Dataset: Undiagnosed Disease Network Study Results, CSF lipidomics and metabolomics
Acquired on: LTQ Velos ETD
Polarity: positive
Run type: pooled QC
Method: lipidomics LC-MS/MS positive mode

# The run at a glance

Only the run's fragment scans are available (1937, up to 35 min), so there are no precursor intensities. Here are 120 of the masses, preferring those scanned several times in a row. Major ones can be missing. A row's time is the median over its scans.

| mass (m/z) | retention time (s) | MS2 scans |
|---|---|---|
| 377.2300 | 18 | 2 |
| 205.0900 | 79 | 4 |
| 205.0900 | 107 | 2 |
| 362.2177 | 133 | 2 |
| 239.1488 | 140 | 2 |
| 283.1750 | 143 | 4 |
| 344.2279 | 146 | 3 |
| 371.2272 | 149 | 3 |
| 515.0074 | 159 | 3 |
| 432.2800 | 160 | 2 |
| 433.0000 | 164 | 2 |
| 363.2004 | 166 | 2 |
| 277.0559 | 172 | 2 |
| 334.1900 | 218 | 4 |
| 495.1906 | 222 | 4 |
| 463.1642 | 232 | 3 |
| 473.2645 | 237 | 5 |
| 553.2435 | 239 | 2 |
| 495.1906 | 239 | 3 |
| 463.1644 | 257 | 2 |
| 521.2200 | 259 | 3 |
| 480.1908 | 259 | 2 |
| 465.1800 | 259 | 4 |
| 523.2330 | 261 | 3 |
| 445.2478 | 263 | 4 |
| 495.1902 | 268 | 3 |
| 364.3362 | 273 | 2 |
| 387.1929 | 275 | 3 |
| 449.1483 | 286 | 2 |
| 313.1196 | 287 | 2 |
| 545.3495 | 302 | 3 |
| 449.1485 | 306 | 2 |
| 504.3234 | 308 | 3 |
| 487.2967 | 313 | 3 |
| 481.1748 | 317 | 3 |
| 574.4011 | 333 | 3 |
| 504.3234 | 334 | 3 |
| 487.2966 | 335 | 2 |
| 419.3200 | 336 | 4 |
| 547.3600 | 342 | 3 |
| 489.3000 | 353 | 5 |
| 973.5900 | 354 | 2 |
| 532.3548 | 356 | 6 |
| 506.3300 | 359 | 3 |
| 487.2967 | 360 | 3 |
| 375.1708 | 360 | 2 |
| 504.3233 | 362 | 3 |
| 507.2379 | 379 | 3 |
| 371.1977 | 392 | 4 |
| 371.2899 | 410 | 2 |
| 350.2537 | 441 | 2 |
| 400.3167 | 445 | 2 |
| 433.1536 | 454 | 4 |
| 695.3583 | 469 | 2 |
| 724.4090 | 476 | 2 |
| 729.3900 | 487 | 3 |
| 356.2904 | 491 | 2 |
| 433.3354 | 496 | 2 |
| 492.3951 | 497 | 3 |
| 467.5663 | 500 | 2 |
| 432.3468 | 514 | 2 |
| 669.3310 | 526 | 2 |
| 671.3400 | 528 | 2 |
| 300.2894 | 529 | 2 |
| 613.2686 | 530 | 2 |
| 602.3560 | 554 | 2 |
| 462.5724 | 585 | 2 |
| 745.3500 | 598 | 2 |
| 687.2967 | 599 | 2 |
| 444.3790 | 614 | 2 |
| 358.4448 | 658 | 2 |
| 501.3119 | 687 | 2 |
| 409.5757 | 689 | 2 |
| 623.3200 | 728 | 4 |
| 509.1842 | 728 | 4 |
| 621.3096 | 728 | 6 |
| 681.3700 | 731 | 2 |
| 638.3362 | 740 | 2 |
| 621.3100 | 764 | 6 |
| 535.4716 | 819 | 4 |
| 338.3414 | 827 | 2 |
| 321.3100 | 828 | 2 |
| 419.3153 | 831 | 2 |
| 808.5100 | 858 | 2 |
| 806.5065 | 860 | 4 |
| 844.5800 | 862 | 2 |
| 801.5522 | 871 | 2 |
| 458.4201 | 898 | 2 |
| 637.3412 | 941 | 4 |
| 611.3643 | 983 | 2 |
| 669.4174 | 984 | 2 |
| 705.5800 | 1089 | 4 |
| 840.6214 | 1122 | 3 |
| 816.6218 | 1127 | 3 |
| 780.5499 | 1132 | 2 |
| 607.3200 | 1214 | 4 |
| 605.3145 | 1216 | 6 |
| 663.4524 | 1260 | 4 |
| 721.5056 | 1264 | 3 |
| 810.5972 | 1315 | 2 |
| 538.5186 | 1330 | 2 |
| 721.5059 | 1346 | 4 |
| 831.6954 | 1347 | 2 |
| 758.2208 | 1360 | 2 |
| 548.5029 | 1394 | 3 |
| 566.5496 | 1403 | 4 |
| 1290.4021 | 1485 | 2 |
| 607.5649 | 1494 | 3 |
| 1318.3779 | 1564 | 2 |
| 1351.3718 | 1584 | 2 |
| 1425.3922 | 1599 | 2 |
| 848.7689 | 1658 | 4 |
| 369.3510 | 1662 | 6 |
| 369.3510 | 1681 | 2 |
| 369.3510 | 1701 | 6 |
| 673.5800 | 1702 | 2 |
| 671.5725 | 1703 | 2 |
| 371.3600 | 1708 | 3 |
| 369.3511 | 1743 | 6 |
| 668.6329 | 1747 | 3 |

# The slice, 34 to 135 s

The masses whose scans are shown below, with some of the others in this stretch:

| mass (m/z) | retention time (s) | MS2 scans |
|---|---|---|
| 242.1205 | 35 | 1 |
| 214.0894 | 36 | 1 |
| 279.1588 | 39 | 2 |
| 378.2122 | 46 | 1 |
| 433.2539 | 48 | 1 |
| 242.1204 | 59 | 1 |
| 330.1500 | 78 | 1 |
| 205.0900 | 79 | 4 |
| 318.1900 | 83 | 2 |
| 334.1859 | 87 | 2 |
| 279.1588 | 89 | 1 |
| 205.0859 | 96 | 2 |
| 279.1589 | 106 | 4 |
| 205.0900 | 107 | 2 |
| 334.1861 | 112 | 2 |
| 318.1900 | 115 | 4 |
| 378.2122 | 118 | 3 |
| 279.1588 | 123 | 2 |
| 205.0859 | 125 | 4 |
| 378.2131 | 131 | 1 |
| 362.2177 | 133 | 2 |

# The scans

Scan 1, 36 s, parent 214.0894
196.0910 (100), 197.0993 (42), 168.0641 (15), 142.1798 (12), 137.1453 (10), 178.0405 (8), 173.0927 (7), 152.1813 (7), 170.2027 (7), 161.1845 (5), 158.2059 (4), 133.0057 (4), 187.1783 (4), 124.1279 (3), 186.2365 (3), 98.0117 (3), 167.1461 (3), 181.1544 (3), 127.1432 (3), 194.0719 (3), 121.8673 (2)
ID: Ion formula probably C10H16NO2S+. Much of the strong signal is not assigned to this ion.

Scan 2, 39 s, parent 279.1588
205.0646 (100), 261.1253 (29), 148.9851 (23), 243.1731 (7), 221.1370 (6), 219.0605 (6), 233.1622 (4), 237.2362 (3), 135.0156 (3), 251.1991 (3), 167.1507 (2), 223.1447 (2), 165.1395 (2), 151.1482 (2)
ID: The ion is C16H23O4+. This scan alone may not settle the call. Much of the strong signal is not assigned to this ion.

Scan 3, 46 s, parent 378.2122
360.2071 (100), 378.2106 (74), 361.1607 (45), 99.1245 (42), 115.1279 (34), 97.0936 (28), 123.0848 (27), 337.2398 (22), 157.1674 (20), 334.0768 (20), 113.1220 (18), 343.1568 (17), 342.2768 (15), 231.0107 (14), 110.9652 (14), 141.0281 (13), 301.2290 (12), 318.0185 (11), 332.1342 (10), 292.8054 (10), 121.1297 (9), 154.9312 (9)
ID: The ion is C17H32NO8+. This scan alone may not settle the call. Much of the strong signal is not assigned to this ion.

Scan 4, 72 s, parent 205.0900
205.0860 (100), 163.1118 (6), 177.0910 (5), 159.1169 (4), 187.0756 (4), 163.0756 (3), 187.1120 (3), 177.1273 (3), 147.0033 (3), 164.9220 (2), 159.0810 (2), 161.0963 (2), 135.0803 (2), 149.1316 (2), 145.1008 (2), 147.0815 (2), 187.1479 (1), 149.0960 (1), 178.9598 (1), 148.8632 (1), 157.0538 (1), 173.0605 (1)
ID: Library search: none. No confident formula. By mass alone: 145.1008 C11H13+.

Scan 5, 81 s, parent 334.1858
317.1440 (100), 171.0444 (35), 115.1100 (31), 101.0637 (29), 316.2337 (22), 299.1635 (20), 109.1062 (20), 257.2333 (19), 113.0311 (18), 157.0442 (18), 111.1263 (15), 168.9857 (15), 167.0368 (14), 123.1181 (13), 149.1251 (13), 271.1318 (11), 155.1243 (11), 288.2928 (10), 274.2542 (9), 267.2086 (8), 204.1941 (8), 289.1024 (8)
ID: Ion formula probably C15H28NO7+. This scan alone may not settle the call. Much of the strong signal is not assigned to this ion.

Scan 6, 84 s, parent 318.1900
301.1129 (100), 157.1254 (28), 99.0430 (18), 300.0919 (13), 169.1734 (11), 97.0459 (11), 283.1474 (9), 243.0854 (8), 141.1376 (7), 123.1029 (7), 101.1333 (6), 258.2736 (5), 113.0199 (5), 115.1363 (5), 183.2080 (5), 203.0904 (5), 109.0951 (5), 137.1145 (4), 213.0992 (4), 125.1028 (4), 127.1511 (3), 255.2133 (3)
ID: The ion is C15H28NO6+. This scan alone may not settle the call. Much of the strong signal is not assigned to this ion.

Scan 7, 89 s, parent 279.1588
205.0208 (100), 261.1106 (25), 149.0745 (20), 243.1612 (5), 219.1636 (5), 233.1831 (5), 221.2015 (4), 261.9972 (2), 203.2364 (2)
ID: The ion is C16H23O4+. This scan alone may not settle the call. Much of the strong signal is not assigned to this ion.

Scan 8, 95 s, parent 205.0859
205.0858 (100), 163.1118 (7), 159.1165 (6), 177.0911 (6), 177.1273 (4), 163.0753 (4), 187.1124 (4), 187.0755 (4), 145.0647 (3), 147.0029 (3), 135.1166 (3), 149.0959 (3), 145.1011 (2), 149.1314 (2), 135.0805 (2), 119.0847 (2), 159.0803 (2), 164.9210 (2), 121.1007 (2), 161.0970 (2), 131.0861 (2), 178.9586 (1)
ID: Ion formula probably C12H13O3+. This scan alone may not settle the call.

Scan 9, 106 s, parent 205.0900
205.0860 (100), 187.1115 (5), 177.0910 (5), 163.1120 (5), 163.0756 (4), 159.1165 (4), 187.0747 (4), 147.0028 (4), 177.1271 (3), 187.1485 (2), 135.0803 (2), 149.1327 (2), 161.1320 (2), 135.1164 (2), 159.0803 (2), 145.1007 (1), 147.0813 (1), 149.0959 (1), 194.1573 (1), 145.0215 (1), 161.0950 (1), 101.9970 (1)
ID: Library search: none. No confident formula. By mass alone: 159.1165 C12H15+, 145.1007 C11H13+.

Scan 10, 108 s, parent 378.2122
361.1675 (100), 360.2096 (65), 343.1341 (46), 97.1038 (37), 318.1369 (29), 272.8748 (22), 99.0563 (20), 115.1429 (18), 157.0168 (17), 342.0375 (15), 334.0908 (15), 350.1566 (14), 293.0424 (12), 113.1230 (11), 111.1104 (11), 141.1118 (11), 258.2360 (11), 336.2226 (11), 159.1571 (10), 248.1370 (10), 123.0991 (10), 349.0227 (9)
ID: Ion formula probably C17H32NO8+. This scan alone may not settle the call. Much of the strong signal is not assigned to this ion.

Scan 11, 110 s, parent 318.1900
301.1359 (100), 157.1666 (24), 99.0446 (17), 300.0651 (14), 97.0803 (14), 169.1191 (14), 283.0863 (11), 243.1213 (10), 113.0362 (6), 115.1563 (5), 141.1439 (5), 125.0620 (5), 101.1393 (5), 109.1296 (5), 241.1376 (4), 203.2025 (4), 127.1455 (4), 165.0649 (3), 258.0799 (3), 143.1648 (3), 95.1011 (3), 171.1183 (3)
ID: The ion is C15H28NO6+. This scan alone may not settle the call. Much of the strong signal is not assigned to this ion.

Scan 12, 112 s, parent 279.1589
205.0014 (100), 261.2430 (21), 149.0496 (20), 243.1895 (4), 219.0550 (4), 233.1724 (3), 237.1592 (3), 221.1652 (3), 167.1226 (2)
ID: The ion is C16H23O4+. This scan alone may not settle the call. Much of the strong signal is not assigned to this ion.

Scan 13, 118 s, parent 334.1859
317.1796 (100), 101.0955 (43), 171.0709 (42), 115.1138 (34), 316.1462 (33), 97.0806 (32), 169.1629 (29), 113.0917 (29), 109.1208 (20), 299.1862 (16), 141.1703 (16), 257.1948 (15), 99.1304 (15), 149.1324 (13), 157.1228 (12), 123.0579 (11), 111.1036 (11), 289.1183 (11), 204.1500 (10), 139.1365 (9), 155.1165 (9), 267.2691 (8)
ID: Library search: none. No confident formula. By mass alone: 157.1228 C9H17O2+.

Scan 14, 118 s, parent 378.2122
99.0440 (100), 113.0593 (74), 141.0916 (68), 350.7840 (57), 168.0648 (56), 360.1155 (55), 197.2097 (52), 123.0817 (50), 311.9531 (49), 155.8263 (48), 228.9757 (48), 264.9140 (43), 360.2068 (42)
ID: Ion formula probably C17H32NO8+. This scan alone may not settle the call.

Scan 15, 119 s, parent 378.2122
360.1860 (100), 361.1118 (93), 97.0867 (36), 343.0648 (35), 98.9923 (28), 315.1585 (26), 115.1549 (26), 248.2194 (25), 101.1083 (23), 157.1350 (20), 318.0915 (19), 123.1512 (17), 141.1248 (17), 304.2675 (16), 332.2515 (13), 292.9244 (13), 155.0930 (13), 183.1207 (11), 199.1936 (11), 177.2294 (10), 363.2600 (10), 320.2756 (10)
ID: Ion formula probably C17H32NO8+. This scan alone may not settle the call. Much of the strong signal is not assigned to this ion.

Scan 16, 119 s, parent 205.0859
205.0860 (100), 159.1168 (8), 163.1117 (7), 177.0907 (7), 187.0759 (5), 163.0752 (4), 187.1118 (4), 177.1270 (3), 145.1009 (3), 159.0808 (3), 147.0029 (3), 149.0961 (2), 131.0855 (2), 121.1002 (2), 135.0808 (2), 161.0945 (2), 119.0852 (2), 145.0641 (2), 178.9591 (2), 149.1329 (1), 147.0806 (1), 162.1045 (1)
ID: Ion formula probably C12H13O3+.

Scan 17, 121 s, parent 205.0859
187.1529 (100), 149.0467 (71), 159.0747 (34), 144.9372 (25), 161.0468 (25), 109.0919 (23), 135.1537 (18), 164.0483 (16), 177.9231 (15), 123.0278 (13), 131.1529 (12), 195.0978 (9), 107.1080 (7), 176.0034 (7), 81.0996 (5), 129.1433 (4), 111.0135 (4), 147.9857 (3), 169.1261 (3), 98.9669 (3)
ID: Ion formula probably C12H13O3+. This scan alone may not settle the call. Much of the strong signal is not assigned to this ion.

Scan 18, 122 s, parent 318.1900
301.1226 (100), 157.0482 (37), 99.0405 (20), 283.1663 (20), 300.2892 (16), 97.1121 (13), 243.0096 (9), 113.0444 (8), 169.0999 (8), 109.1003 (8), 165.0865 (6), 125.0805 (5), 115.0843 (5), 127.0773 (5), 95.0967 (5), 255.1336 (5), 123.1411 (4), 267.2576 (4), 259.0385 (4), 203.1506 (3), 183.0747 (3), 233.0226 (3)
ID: The ion is C15H28NO6+. This scan alone may not settle the call. Much of the strong signal is not assigned to this ion.

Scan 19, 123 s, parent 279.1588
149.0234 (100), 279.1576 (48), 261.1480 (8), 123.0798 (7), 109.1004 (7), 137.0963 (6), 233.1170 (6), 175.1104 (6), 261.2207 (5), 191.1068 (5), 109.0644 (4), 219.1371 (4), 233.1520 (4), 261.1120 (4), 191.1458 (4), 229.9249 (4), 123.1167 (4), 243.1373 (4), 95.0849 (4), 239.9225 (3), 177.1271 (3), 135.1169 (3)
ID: Likely formula C16H22O4 ([M+H]+, ion C16H23O4+). (p = 1.00).
Candidates for C16H22O4 [M+H]+, with the chance of each:
  Dibutyl phthalate, CCCCOC(=O)c1ccccc1C(=O)OCCCC 0.28
  Diisobutyl phthalate, CC(C)COC(=O)c1ccccc1C(=O)OCC(C)C 0.06
  Octyl hydrogen phthalate, CCCCCCCCOC(=O)c1ccccc1C(=O)O 0.04
  CC(=O)OCc1c(C)c(C)c(C)c(C)c1COC(C)=O 0.03
  none of these 0.59
Peak formulas, by exact mass:
  109.0644 C7H9O+
  109.1004 C8H13+
  123.0798 C8H11O+
  137.0963 C9H13O+
  149.0234 C8H5O3+
  191.1068 C12H15O2+ (loss of C4H8O2)
  219.1371 C14H19O2+ (loss of C2H4O2)
  233.1170 C14H17O3+ (loss of C2H6O)
  261.1480 C16H21O3+ (loss of H2O)
  279.1576 C16H23O4+ precursor

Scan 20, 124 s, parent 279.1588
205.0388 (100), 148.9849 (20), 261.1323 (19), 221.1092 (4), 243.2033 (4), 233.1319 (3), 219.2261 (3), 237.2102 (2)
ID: The ion is C16H23O4+. This scan alone may not settle the call. Much of the strong signal is not assigned to this ion.

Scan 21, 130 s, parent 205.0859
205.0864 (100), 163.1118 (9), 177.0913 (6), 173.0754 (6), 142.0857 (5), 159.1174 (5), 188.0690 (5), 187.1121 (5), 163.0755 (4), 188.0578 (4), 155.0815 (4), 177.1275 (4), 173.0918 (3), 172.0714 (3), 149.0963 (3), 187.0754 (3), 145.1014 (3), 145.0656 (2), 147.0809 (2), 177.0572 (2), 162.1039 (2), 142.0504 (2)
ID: Ion formula probably C12H13O3+.

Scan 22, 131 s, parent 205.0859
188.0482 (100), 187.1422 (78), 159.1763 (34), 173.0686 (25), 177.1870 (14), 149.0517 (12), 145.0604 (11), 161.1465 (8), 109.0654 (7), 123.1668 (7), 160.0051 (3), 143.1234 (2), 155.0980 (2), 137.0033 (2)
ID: Ion formula probably C12H13O3+. This scan alone may not settle the call. Much of the strong signal is not assigned to this ion.

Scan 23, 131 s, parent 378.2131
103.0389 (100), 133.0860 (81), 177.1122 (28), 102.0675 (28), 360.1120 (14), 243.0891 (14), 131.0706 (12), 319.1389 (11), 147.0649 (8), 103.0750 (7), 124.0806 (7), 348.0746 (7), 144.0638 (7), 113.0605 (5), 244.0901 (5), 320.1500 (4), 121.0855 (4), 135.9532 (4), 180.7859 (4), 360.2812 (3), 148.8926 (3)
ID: Ion formula probably C17H32NO8+. This scan alone may not settle the call. (p = 0.72).
Peak formulas, by exact mass:
  103.0389 C4H7O3+
  103.0750 C5H11O2+
  113.0605 C6H9O2+
  121.0855 C5H13O3+
  131.0706 C6H11O3+
  133.0860 C6H13O3+
  147.0649 C6H11O4+
  177.1122 C8H17O4+
  319.1389 C14H23O8+ (loss of C3H9N)

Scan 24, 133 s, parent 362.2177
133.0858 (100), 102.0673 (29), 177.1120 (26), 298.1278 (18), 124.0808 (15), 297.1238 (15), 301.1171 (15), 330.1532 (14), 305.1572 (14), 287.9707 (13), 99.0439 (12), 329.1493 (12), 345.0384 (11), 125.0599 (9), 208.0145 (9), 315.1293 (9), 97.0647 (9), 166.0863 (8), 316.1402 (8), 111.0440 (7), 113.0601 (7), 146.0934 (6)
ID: Ion formula probably C17H32NO7+. This scan alone may not settle the call. (p = 0.54).
Peak formulas, by exact mass:
  97.0647 C6H9O+
  99.0439 C5H7O2+
  111.0440 C6H7O2+
  113.0601 C6H9O2+
  125.0599 C7H9O2+
  133.0858 C6H13O3+
  166.0863 C9H12NO2+
  177.1120 C8H17O4+

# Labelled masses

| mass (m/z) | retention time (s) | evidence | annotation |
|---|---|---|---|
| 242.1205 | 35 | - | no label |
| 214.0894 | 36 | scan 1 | tentatively C10H16NO2S+ (the spectrum may be mixed) |
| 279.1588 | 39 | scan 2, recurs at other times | probably C16H23O4+ (the spectrum may be mixed) (perhaps background, or a peak's tail) |
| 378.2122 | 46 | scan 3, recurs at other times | probably C17H32NO8+ (the spectrum may be mixed) (perhaps background, or a peak's tail) |
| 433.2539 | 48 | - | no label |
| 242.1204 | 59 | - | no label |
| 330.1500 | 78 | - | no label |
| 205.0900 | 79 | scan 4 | no label |
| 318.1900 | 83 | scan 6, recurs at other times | probably C15H28NO6+ (the spectrum may be mixed) (perhaps background, or a peak's tail) |
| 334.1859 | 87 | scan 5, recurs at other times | tentatively C15H28NO7+ (the spectrum may be mixed) (perhaps background, or a peak's tail) |
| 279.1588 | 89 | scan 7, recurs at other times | probably C16H23O4+ (the spectrum may be mixed) (perhaps background, or a peak's tail) |
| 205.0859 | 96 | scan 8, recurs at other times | tentatively C12H13O3+ (perhaps background, or a peak's tail) |
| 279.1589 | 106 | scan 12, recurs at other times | probably C16H23O4+ (the spectrum may be mixed) (perhaps background, or a peak's tail) |
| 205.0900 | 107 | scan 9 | no label |
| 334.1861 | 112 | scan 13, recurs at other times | no label (perhaps background, or a peak's tail) |
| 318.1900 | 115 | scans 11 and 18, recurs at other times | probably C15H28NO6+ (the spectrum may be mixed) (perhaps background, or a peak's tail) |
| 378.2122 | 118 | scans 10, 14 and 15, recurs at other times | tentatively C17H32NO8+ (the spectrum may be mixed) (perhaps background, or a peak's tail) |
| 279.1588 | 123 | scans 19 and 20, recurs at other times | probably C16H22O4 [M+H]+ (perhaps background, or a peak's tail) |
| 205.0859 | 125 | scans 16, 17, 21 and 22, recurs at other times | tentatively C12H13O3+ (perhaps background, or a peak's tail) |
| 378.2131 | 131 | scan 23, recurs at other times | tentatively C17H32NO8+ (perhaps background, or a peak's tail) |
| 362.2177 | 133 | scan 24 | tentatively C17H32NO7+ |